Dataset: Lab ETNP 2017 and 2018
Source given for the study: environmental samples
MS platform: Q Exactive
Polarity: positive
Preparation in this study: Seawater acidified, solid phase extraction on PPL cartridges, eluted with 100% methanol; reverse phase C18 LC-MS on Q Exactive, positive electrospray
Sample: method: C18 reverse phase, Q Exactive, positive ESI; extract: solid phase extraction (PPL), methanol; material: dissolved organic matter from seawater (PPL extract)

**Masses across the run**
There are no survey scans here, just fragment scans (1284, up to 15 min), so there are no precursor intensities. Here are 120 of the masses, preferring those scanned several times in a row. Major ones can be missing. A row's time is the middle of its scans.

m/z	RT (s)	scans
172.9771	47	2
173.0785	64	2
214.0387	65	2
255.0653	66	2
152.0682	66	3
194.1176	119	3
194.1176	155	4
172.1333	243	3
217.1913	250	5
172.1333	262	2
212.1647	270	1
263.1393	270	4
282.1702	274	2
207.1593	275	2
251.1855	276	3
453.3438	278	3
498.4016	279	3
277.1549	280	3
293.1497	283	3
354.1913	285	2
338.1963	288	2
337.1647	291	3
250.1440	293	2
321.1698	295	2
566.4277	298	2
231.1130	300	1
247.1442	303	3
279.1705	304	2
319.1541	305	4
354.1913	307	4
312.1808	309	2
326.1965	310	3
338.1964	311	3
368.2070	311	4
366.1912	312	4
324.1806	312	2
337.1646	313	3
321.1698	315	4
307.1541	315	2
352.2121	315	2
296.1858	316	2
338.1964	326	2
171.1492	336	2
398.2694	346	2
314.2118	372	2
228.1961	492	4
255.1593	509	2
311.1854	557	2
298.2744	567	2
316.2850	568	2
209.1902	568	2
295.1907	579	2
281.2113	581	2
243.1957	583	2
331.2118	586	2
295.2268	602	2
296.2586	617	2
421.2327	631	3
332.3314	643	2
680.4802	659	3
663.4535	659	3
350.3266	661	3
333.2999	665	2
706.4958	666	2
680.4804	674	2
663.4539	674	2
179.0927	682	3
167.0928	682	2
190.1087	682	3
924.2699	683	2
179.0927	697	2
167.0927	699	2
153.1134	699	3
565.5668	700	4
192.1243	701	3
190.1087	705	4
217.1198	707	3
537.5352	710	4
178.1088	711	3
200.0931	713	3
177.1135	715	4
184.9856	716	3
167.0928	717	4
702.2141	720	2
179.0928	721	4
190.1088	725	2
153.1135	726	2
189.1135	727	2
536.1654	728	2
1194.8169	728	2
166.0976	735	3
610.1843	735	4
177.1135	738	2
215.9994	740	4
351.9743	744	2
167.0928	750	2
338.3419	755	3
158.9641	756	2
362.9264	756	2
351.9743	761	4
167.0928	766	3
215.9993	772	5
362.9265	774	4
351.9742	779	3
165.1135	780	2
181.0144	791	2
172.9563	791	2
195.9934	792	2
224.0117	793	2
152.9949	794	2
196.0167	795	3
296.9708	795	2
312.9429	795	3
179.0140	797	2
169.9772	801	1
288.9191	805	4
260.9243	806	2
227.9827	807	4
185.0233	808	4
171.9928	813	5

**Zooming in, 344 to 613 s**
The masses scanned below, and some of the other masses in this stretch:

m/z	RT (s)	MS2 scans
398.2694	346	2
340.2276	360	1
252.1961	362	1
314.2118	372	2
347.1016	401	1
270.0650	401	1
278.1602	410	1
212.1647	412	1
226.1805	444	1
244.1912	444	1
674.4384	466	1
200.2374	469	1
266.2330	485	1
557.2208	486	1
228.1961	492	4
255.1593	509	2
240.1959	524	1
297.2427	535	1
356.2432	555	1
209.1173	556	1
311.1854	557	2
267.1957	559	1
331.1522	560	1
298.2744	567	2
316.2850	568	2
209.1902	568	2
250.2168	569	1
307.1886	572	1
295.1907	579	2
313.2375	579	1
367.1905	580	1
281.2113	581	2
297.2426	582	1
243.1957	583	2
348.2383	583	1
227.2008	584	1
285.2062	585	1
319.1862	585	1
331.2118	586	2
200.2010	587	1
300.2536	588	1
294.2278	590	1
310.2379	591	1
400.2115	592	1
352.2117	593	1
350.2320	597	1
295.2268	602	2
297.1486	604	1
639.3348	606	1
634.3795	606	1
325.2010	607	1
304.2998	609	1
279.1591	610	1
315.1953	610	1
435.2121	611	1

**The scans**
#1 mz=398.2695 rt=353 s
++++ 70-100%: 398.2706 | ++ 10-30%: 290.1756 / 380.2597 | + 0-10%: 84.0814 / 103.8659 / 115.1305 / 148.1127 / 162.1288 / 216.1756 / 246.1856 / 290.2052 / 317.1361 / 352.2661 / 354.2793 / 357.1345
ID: Ion formula C25H36NO3+; adduct and structure open. Confidence 1.00.
Annotated peaks:
  m/z 84.0814 C5H10N+
  m/z 148.1127 C10H14N+
  m/z 162.1288 C11H16N+
  m/z 216.1756 C15H22N+
  m/z 246.1856 C16H24NO+
  m/z 290.1756 C17H24NO3+
  m/z 354.2793 C24H36NO+ loss of CO2
  m/z 380.2597 C25H34NO2+ loss of H2O
  m/z 398.2706 precursor

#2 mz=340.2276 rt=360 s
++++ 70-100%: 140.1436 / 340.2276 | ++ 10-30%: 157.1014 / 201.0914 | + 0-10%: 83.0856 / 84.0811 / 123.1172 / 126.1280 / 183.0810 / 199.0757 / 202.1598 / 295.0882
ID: C22H30NO2+; most likely C22H29NO2 as [M+H]+. No structure assigned. Confidence 0.79.
Annotated peaks:
  m/z 83.0856 C6H11+
  m/z 140.1436 C9H18N+
  m/z 157.1014 C12H13+
  m/z 201.0914 C13H13O2+
  m/z 340.2276 precursor

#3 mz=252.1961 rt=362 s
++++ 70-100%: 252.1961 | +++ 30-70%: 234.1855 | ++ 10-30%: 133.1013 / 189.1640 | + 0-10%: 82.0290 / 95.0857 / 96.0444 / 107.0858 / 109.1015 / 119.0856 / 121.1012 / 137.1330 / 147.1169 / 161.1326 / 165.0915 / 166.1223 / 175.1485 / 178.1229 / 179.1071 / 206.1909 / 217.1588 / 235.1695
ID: Ion formula C15H26NO2+; adduct and structure open. Confidence 1.00.
Annotated peaks:
  m/z 82.0290 C4H4NO+
  m/z 95.0857 C7H11+
  m/z 96.0444 C5H6NO+
  m/z 107.0858 C8H11+
  m/z 109.1015 C8H13+
  m/z 119.0856 C9H11+
  m/z 121.1012 C9H13+
  m/z 133.1013 C10H13+
  m/z 137.1330 C10H17+
  m/z 147.1169 C11H15+
  m/z 161.1326 C12H17+ loss of C3H9NO2
  m/z 165.0915 C10H13O2+ loss of C5H13N
  m/z 166.1223 C10H16NO+ loss of C5H10O
  m/z 175.1485 C13H19+ loss of C2H7NO2
  m/z 178.1229 C11H16NO+ loss of C4H10O
  m/z 179.1071 C11H15O2+ loss of C4H11N
  m/z 189.1640 C14H21+ loss of CH5NO2
  m/z 206.1909 C14H24N+ loss of CH2O2
  m/z 217.1588 C15H21O+ loss of H2O + NH3
  m/z 234.1855 C15H24NO+ loss of H2O
  m/z 235.1695 C15H23O2+ loss of NH3
  m/z 252.1961 precursor

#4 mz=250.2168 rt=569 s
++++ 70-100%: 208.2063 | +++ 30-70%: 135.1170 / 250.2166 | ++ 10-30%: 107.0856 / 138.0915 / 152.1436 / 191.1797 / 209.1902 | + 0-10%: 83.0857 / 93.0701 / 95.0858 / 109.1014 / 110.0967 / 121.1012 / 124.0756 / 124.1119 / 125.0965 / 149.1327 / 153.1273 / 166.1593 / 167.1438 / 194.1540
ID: Ion formula C16H28NO+; adduct and structure open. Confidence 0.99.
Annotated peaks:
  m/z 83.0857 C6H11+
  m/z 93.0701 C7H9+
  m/z 107.0856 C8H11+
  m/z 121.1012 C9H13+
  m/z 135.1170 C10H15+
  m/z 138.0915 C8H12NO+
  m/z 149.1327 C11H17+
  m/z 152.1436 C10H18N+ loss of C6H10O
  m/z 153.1273 C10H17O+ loss of C6H11N
  m/z 166.1593 C11H20N+ loss of C5H8O
  m/z 191.1797 C14H23+ loss of C2H5NO
  m/z 208.2063 C14H26N+ loss of C2H2O
  m/z 209.1902 C14H25O+ loss of C2H3N
  m/z 250.2166 precursor

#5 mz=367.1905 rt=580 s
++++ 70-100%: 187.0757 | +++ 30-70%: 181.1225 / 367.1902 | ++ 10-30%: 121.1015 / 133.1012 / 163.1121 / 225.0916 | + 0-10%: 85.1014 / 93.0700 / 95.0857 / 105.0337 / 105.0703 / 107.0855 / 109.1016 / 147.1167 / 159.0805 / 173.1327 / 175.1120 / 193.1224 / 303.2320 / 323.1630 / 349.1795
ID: C23H27O4+; most likely C23H26O4 as [M+H]+. No structure assigned. Confidence 0.72.
Annotated peaks:
  m/z 85.1014 C6H13+
  m/z 93.0700 C7H9+
  m/z 95.0857 C7H11+
  m/z 105.0337 C7H5O+
  m/z 105.0703 C8H9+
  m/z 107.0855 C8H11+
  m/z 109.1016 C8H13+
  m/z 121.1015 C9H13+
  m/z 133.1012 C10H13+
  m/z 147.1167 C11H15+
  m/z 159.0805 C11H11O+
  m/z 163.1121 C11H15O+
  m/z 173.1327 C13H17+
  m/z 175.1120 C12H15O+
  m/z 181.1225 C11H17O2+
  m/z 187.0757 C12H11O2+
  m/z 193.1224 C12H17O2+
  m/z 225.0916 C15H13O2+
  m/z 349.1795 C23H25O3+ loss of H2O
  m/z 367.1902 precursor

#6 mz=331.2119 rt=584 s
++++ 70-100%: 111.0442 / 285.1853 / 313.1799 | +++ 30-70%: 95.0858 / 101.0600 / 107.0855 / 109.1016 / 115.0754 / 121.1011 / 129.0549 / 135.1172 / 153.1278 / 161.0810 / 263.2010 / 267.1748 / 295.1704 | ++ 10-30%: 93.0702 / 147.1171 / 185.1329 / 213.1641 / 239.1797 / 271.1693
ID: C17H31O6+; most likely C17H30O6 as [M+H]+. No structure assigned. Confidence 0.93.
Annotated peaks:
  m/z 93.0702 C7H9+
  m/z 95.0858 C7H11+
  m/z 101.0600 C5H9O2+
  m/z 107.0855 C8H11+
  m/z 109.1016 C8H13+
  m/z 111.0442 C6H7O2+
  m/z 115.0754 C6H11O2+
  m/z 121.1011 C9H13+
  m/z 129.0549 C6H9O3+
  m/z 135.1172 C10H15+
  m/z 147.1171 C11H15+
  m/z 153.1278 C10H17O+
  m/z 161.0810 C7H13O4+
  m/z 185.1329 C14H17+
  m/z 213.1641 C16H21+

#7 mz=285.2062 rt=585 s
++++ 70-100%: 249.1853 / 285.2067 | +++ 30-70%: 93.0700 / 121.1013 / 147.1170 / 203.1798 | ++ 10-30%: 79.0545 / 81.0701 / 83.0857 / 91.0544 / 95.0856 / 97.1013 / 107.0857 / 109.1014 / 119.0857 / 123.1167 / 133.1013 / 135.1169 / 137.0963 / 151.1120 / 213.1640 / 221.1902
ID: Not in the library, but it fragments like 8-hydroxy-8-(3-octyloxiran-2-yl)octanoic acid (CCCCCCCCC1OC1C(O)CCCCCCC(=O)O) offset by -30.0470 = -C2H6. That gives C16H28O4 ([M+H]+). The link is tentative.
Annotated peaks:
  m/z 79.0545 C6H7+
  m/z 81.0701 C6H9+
  m/z 83.0857 C6H11+
  m/z 91.0544 C7H7+
  m/z 93.0700 C7H9+
  m/z 95.0856 C7H11+
  m/z 97.1013 C7H13+
  m/z 107.0857 C8H11+
  m/z 109.1014 C8H13+
  m/z 119.0857 C9H11+
  m/z 121.1013 C9H13+
  m/z 123.1167 C9H15+
  m/z 135.1169 C10H15+
  m/z 137.0963 C9H13O+
  m/z 147.1170 C11H15+
  m/z 151.1120 C10H15O+
  m/z 203.1798 C15H23+
  m/z 213.1640 C16H21+
  m/z 221.1902 C15H25O+ loss of CH2O2 + H2O
  m/z 249.1853 C16H25O2+ loss of 2 H2O
  m/z 285.2067 precursor

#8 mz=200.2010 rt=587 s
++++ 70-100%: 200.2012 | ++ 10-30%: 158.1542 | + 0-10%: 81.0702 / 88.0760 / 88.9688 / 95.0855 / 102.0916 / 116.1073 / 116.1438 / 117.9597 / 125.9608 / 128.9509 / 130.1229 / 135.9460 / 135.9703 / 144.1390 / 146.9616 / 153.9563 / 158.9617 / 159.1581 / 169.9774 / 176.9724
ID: C12H26NO+; most likely C12H25NO as [M+H]+. No structure assigned. Confidence 0.99. Likely class: Fatty Acyls.
Candidates for C12H25NO [M+H]+, with the chance of each:
  N-propylnonanamide, CCCCCCCCC(=O)NCCC 23%
  N,N-Dimethyldecanamide, CCCCCCCCCC(=O)N(C)C 4%
  other 73%
Annotated peaks:
  m/z 81.0702 C6H9+
  m/z 88.0760 C4H10NO+
  m/z 95.0855 C7H11+
  m/z 102.0916 C5H12NO+ loss of C7H14
  m/z 116.1073 C6H14NO+ loss of C6H12
  m/z 116.1438 C7H18N+ loss of C5H8O
  m/z 130.1229 C7H16NO+ loss of C5H10
  m/z 144.1390 C8H18NO+ loss of C4H8
  m/z 158.1542 C9H20NO+ loss of C3H6
  m/z 200.2012 precursor

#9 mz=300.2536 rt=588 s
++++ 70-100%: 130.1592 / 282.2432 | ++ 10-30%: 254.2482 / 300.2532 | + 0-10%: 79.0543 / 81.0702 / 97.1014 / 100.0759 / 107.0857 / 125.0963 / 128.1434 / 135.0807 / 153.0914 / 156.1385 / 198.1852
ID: C17H34NO3+; most likely C17H33NO3 as [M+H]+. No structure assigned. Confidence 0.98.
Candidates for C17H33NO3 [M+H]+, with the chance of each:
  9-(octylamino)-9-oxononanoic acid, CCCCCCCCNC(=O)CCCCCCCC(=O)O 30%
  CCCCN(CCCC)C(=O)CCCCCCCC(=O)O (in silico) 9%
  other 61%
Annotated peaks:
  m/z 107.0857 C8H11+
  m/z 125.0963 C8H13O+
  m/z 128.1434 C8H18N+
  m/z 130.1592 C8H20N+
  m/z 153.0914 C9H13O2+
  m/z 254.2482 C16H32NO+ loss of CH2O2
  m/z 282.2432 C17H32NO2+ loss of H2O
  m/z 300.2532 precursor

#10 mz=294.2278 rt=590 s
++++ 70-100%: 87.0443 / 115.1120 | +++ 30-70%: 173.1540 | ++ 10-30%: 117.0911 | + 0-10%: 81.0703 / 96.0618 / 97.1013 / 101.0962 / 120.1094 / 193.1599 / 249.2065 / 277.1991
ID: C14H32NO5+; most likely C14H28O5 as [M+NH4]+. No structure assigned. Confidence 0.98.
Candidates for C14H28O5 [M+NH4]+, with the chance of each:
  2-[2-(2-butoxypropoxy)propoxy]propyl formate, CCCCOC(C)COC(C)COC(C)COC=O 9%
  CCCCOCC(C)OCC(C)OCC(C)OC=O (in silico) 7%
  CCCCOCCCOCCCOCCCOC=O (in silico) 3%
  2-[2-(2-butan-2-yloxypropoxy)propoxy]propyl formate, CCC(C)OC(C)COC(C)COC(C)COC=O 3%
  other 78%
Annotated peaks:
  m/z 81.0703 C6H9+
  m/z 87.0443 C4H7O2+
  m/z 115.1120 C7H15O+
  m/z 117.0911 C6H13O2+
  m/z 173.1540 C10H21O2+
  m/z 193.1599 C13H21O+
  m/z 249.2065 C13H29O4+ loss of CH3NO

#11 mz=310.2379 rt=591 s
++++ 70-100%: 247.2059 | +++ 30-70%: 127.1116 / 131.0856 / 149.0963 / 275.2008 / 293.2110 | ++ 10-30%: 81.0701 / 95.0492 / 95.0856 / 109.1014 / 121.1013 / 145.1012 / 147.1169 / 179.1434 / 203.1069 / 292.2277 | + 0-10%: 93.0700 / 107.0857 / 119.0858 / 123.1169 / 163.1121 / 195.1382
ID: Ion formula C18H32NO3+; adduct and structure open. Confidence 1.00.
Annotated peaks:
  m/z 81.0701 C6H9+
  m/z 93.0700 C7H9+
  m/z 95.0492 C6H7O+
  m/z 95.0856 C7H11+
  m/z 107.0857 C8H11+
  m/z 109.1014 C8H13+
  m/z 119.0858 C9H11+
  m/z 121.1013 C9H13+
  m/z 123.1169 C9H15+
  m/z 127.1116 C8H15O+
  m/z 131.0856 C10H11+
  m/z 145.1012 C11H13+
  m/z 147.1169 C11H15+
  m/z 149.0963 C10H13O+
  m/z 163.1121 C11H15O+
  m/z 179.1434 C12H19O+
  m/z 195.1382 C12H19O2+
  m/z 247.2059 C17H27O+ loss of CH5NO2
  m/z 275.2008 C18H27O2+ loss of H2O + NH3
  m/z 292.2277 C18H30NO2+ loss of H2O
  m/z 293.2110 C18H29O3+ loss of NH3

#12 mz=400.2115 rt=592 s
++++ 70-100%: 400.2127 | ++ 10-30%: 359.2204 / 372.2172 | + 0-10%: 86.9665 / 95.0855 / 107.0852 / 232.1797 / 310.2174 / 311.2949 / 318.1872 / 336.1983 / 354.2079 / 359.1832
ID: Mass differences fit CO to 372.2172. By mass alone: 107.0852 C8H11+, 95.0855 C7H11+. No formula scored well. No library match.

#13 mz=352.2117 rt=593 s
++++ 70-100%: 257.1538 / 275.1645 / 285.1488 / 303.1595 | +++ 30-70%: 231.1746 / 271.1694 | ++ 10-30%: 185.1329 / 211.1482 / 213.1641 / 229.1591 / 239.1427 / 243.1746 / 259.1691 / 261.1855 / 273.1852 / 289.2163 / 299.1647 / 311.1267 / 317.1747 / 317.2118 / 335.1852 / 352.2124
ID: C19H30NO5+; most likely C19H26O5 as [M+NH4]+. No structure assigned. Confidence 0.99.
Annotated peaks:
  m/z 185.1329 C14H17+
  m/z 211.1482 C16H19+
  m/z 213.1641 C16H21+
  m/z 229.1591 C16H21O+
  m/z 231.1746 C16H23O+
  m/z 239.1427 C17H19O+
  m/z 243.1746 C17H23O+
  m/z 257.1538 C17H21O2+
  m/z 259.1691 C17H23O2+ loss of C2H7NO3
  m/z 261.1855 C17H25O2+ loss of C2H5NO3
  m/z 271.1694 C18H23O2+
  m/z 273.1852 C18H25O2+ loss of CH5NO3
  m/z 275.1645 C17H23O3+ loss of C2H7NO2
  m/z 285.1488 C18H21O3+
  m/z 299.1647 C19H23O3+ loss of 2 H2O + NH3
  m/z 303.1595 C18H23O4+
  m/z 317.1747 C19H25O4+ loss of H2O + NH3
  m/z 335.1852 C19H27O5+ loss of NH3
  m/z 352.2124 precursor

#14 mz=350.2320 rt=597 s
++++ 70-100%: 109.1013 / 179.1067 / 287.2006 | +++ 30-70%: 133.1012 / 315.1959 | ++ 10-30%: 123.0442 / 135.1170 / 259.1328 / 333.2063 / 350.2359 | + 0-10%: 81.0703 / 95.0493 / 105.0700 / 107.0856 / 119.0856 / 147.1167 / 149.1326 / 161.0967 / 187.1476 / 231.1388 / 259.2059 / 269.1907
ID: C20H32NO4+; most likely C20H28O4 as [M+NH4]+. No structure assigned. Confidence 0.95.
Annotated peaks:
  m/z 81.0703 C6H9+
  m/z 95.0493 C6H7O+
  m/z 105.0700 C8H9+
  m/z 107.0856 C8H11+
  m/z 109.1013 C8H13+
  m/z 119.0856 C9H11+
  m/z 123.0442 C7H7O2+
  m/z 133.1012 C10H13+
  m/z 135.1170 C10H15+
  m/z 147.1167 C11H15+
  m/z 149.1326 C11H17+
  m/z 161.0967 C11H13O+
  m/z 179.1067 C11H15O2+
  m/z 187.1476 C14H19+
  m/z 231.1388 C15H19O2+
  m/z 259.2059 C18H27O+ loss of C2H5NO3
  m/z 269.1907 C19H25O+
  m/z 287.2006 C19H27O2+ loss of CH5NO2
  m/z 315.1959 C20H27O3+ loss of H2O + NH3
  m/z 333.2063 C20H29O4+ loss of NH3
  m/z 350.2359 precursor

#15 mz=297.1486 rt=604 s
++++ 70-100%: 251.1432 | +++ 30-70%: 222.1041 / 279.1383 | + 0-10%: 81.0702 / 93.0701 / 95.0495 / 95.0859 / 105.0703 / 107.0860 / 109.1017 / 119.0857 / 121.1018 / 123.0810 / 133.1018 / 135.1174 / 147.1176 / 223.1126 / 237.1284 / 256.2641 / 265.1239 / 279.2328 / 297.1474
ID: Ion formula C19H21O3+; adduct and structure open. Confidence 1.00.
Annotated peaks:
  m/z 222.1041 C16H14O+•
  m/z 251.1432 C18H19O+ loss of CH2O2
  m/z 279.1383 C19H19O2+ loss of H2O
  m/z 297.1474 precursor

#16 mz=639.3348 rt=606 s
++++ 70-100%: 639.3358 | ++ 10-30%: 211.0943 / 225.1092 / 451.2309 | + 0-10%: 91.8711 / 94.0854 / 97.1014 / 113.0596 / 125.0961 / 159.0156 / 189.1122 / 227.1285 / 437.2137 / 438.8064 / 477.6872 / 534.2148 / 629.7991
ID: C31H52NaO12+; most likely C31H52O12 as [M+Na]+. No structure assigned. Confidence 0.97.
Annotated peaks:
  m/z 97.1014 C7H13+
  m/z 113.0596 C6H9O2+
  m/z 125.0961 C8H13O+
  m/z 189.1122 C9H17O4+
  m/z 211.0943 C9H16NaO4+
  m/z 225.1092 C10H18NaO4+
  m/z 227.1285 C12H19O4+
  m/z 437.2137 C21H34NaO8+
  m/z 451.2309 C22H36NaO8+
  m/z 639.3358 precursor

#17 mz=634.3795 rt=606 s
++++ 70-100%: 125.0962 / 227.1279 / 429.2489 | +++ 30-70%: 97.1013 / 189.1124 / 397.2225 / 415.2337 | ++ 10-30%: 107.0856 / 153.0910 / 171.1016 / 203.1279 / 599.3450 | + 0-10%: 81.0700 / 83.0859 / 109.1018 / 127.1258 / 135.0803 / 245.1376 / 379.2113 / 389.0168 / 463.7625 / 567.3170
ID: Appears at about the same time as scan 16, and the two masses fit one molecule, C31H52O12, as [M+Na]+ there and [M+NH4]+ here. So this ion is probably C31H56NO12+.
Annotated peaks:
  m/z 81.0700 C6H9+
  m/z 83.0859 C6H11+
  m/z 97.1013 C7H13+
  m/z 107.0856 C8H11+
  m/z 109.1018 C8H13+
  m/z 125.0962 C8H13O+
  m/z 135.0803 C9H11O+
  m/z 153.0910 C9H13O2+
  m/z 171.1016 C9H15O3+
  m/z 189.1124 C9H17O4+
  m/z 203.1279 C10H19O4+
  m/z 227.1279 C12H19O4+
  m/z 245.1376 C12H21O5+
  m/z 397.2225 C21H33O7+
  m/z 415.2337 C21H35O8+
  m/z 429.2489 C22H37O8+
  m/z 567.3170 C30H47O10+
  m/z 599.3450 C31H51O11+ loss of H2O + NH3

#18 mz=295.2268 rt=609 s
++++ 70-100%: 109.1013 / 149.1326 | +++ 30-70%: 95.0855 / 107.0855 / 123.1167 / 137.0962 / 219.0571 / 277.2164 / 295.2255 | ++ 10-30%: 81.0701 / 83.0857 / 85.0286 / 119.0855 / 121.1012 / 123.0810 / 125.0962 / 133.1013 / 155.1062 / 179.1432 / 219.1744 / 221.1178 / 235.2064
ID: Ion formula C18H31O3+; adduct and structure open. Confidence 1.00.
Annotated peaks:
  m/z 81.0701 C6H9+
  m/z 83.0857 C6H11+
  m/z 85.0286 C4H5O2+
  m/z 95.0855 C7H11+
  m/z 107.0855 C8H11+
  m/z 109.1013 C8H13+
  m/z 119.0855 C9H11+
  m/z 121.1012 C9H13+
  m/z 123.0810 C8H11O+
  m/z 123.1167 C9H15+
  m/z 125.0962 C8H13O+
  m/z 133.1013 C10H13+
  m/z 137.0962 C9H13O+
  m/z 149.1326 C11H17+
  m/z 155.1062 C9H15O2+
  m/z 179.1432 C12H19O+
  m/z 219.1744 C15H23O+ loss of C3H8O2
  m/z 235.2064 C16H27O+ loss of C2H4O2
  m/z 277.2164 C18H29O2+ loss of H2O
  m/z 295.2255 precursor

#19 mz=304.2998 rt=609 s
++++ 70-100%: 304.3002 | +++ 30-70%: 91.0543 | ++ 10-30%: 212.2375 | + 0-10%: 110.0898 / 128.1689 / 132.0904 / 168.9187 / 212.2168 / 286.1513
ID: [M]+ of C21H38N: Benzododecinium, CCCCCCCCCCCC[N+](C)(C)Cc1ccccc1, or an isomer much like it. Confidence 0.98.
Annotated peaks:
  m/z 91.0543 C7H7+
  m/z 212.2375 C14H30N+ loss of C7H8
  m/z 304.3002 precursor

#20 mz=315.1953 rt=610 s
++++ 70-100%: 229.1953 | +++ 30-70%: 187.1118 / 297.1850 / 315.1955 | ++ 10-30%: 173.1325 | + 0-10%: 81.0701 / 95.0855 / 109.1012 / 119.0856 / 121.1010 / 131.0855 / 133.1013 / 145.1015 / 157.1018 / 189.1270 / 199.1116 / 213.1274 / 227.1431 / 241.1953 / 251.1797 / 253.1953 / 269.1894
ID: Ion formula C20H27O3+; adduct and structure open. Confidence 1.00.
Annotated peaks:
  m/z 173.1325 C13H17+
  m/z 187.1118 C13H15O+
  m/z 229.1953 C17H25+ loss of C3H2O3
  m/z 241.1953 C18H25+ loss of C2H2O3
  m/z 269.1894 C19H25O+ loss of CH2O2
  m/z 297.1850 C20H25O2+ loss of H2O
  m/z 315.1955 precursor

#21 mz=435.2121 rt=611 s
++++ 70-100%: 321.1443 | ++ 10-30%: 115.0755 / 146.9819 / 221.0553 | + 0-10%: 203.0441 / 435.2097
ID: C18H37NaO8P+; most likely C18H37O8P as [M+Na]+. No structure assigned. Confidence 0.98. Likely class: Organic phosphoric acids and derivatives.
Candidates for C18H37O8P [M+Na]+, with the chance of each:
  bis(2-butoxyethyl) 2-(4-oxobutoxy)ethyl phosphate, CCCCOCCOP(=O)(OCCOCCCC)OCCOCCCC=O 11%
  CCCCOCCOP(=O)(OCCOCCCC)OCCOC(=O)CCC (in silico) 8%
  CCCCOCCOP(=O)(OCCOCCCC)OCCOC(=O)C(C)C (in silico) 3%
  other 78%
Annotated peaks:
  m/z 115.0755 C6H11O2+
  m/z 146.9819 C2H5NaO4P+
  m/z 203.0441 C6H13NaO4P+
  m/z 221.0553 C6H15NaO5P+
  m/z 321.1443 C12H27NaO6P+
  m/z 435.2097 precursor

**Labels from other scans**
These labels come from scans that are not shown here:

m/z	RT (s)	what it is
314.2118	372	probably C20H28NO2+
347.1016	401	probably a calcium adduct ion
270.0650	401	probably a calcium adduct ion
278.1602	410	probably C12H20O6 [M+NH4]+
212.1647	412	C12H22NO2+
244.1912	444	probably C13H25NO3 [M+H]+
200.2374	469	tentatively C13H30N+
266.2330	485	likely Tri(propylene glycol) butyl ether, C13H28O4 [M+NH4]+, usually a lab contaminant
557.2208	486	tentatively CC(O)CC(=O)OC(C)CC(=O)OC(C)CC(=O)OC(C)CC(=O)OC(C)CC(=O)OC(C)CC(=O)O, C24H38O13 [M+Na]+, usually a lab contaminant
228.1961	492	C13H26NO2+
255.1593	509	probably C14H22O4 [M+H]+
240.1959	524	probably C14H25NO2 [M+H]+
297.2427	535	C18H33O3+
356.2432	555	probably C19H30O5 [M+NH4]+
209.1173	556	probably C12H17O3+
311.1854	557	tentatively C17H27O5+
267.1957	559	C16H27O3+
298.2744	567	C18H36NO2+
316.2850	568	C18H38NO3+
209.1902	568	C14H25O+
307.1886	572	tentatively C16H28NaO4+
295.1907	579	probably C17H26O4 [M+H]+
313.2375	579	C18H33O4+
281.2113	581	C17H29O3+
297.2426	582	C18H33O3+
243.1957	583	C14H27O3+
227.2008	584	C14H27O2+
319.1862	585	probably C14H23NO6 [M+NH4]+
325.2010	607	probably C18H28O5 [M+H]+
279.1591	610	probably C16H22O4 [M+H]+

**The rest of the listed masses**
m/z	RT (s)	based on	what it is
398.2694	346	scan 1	C25H36NO3+
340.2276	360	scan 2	probably C22H29NO2 [M+H]+
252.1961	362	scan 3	C15H26NO2+
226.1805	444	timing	probably [M+H-H2O]+ of the molecule that gives 244.1912 (C13H25NO3)
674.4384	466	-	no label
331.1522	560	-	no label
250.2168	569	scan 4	C16H28NO+
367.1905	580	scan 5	probably C23H26O4 [M+H]+
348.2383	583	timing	probably [M+NH4]+ of the molecule that gives 331.2118 (C17H30O6)
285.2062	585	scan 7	probably C16H28O4 [M+H]+
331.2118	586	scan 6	probably C17H30O6 [M+H]+
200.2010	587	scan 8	probably C12H25NO [M+H]+
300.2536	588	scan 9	probably C17H33NO3 [M+H]+
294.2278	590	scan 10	probably C14H28O5 [M+NH4]+
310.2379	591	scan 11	C18H32NO3+
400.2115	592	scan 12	no label
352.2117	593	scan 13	probably C19H26O5 [M+NH4]+
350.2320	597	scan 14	probably C20H28O4 [M+NH4]+
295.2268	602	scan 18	C18H31O3+
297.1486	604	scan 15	C19H21O3+
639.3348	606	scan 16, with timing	probably [M+Na]+ of the molecule that gives 634.3795 (C31H52O12)
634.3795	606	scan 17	probably C31H52O12 [M+NH4]+
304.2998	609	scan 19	Benzododecinium or an isomer, C21H38N [M]+, usually a lab contaminant
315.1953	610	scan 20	C20H27O3+
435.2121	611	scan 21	probably C18H37O8P [M+Na]+

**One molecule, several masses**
- At 444 s, 2 masses probably come from one molecule, C13H25NO3: 244.1912 [M+H]+ and 226.1805 [M+H-H2O]+.
- At 586 s, 2 masses probably come from one molecule, C17H30O6: 331.2118 [M+H]+ and 348.2383 [M+NH4]+.
- At 606 s, 2 masses probably come from one molecule, C31H52O12: 634.3795 [M+NH4]+ and 639.3348 [M+Na]+.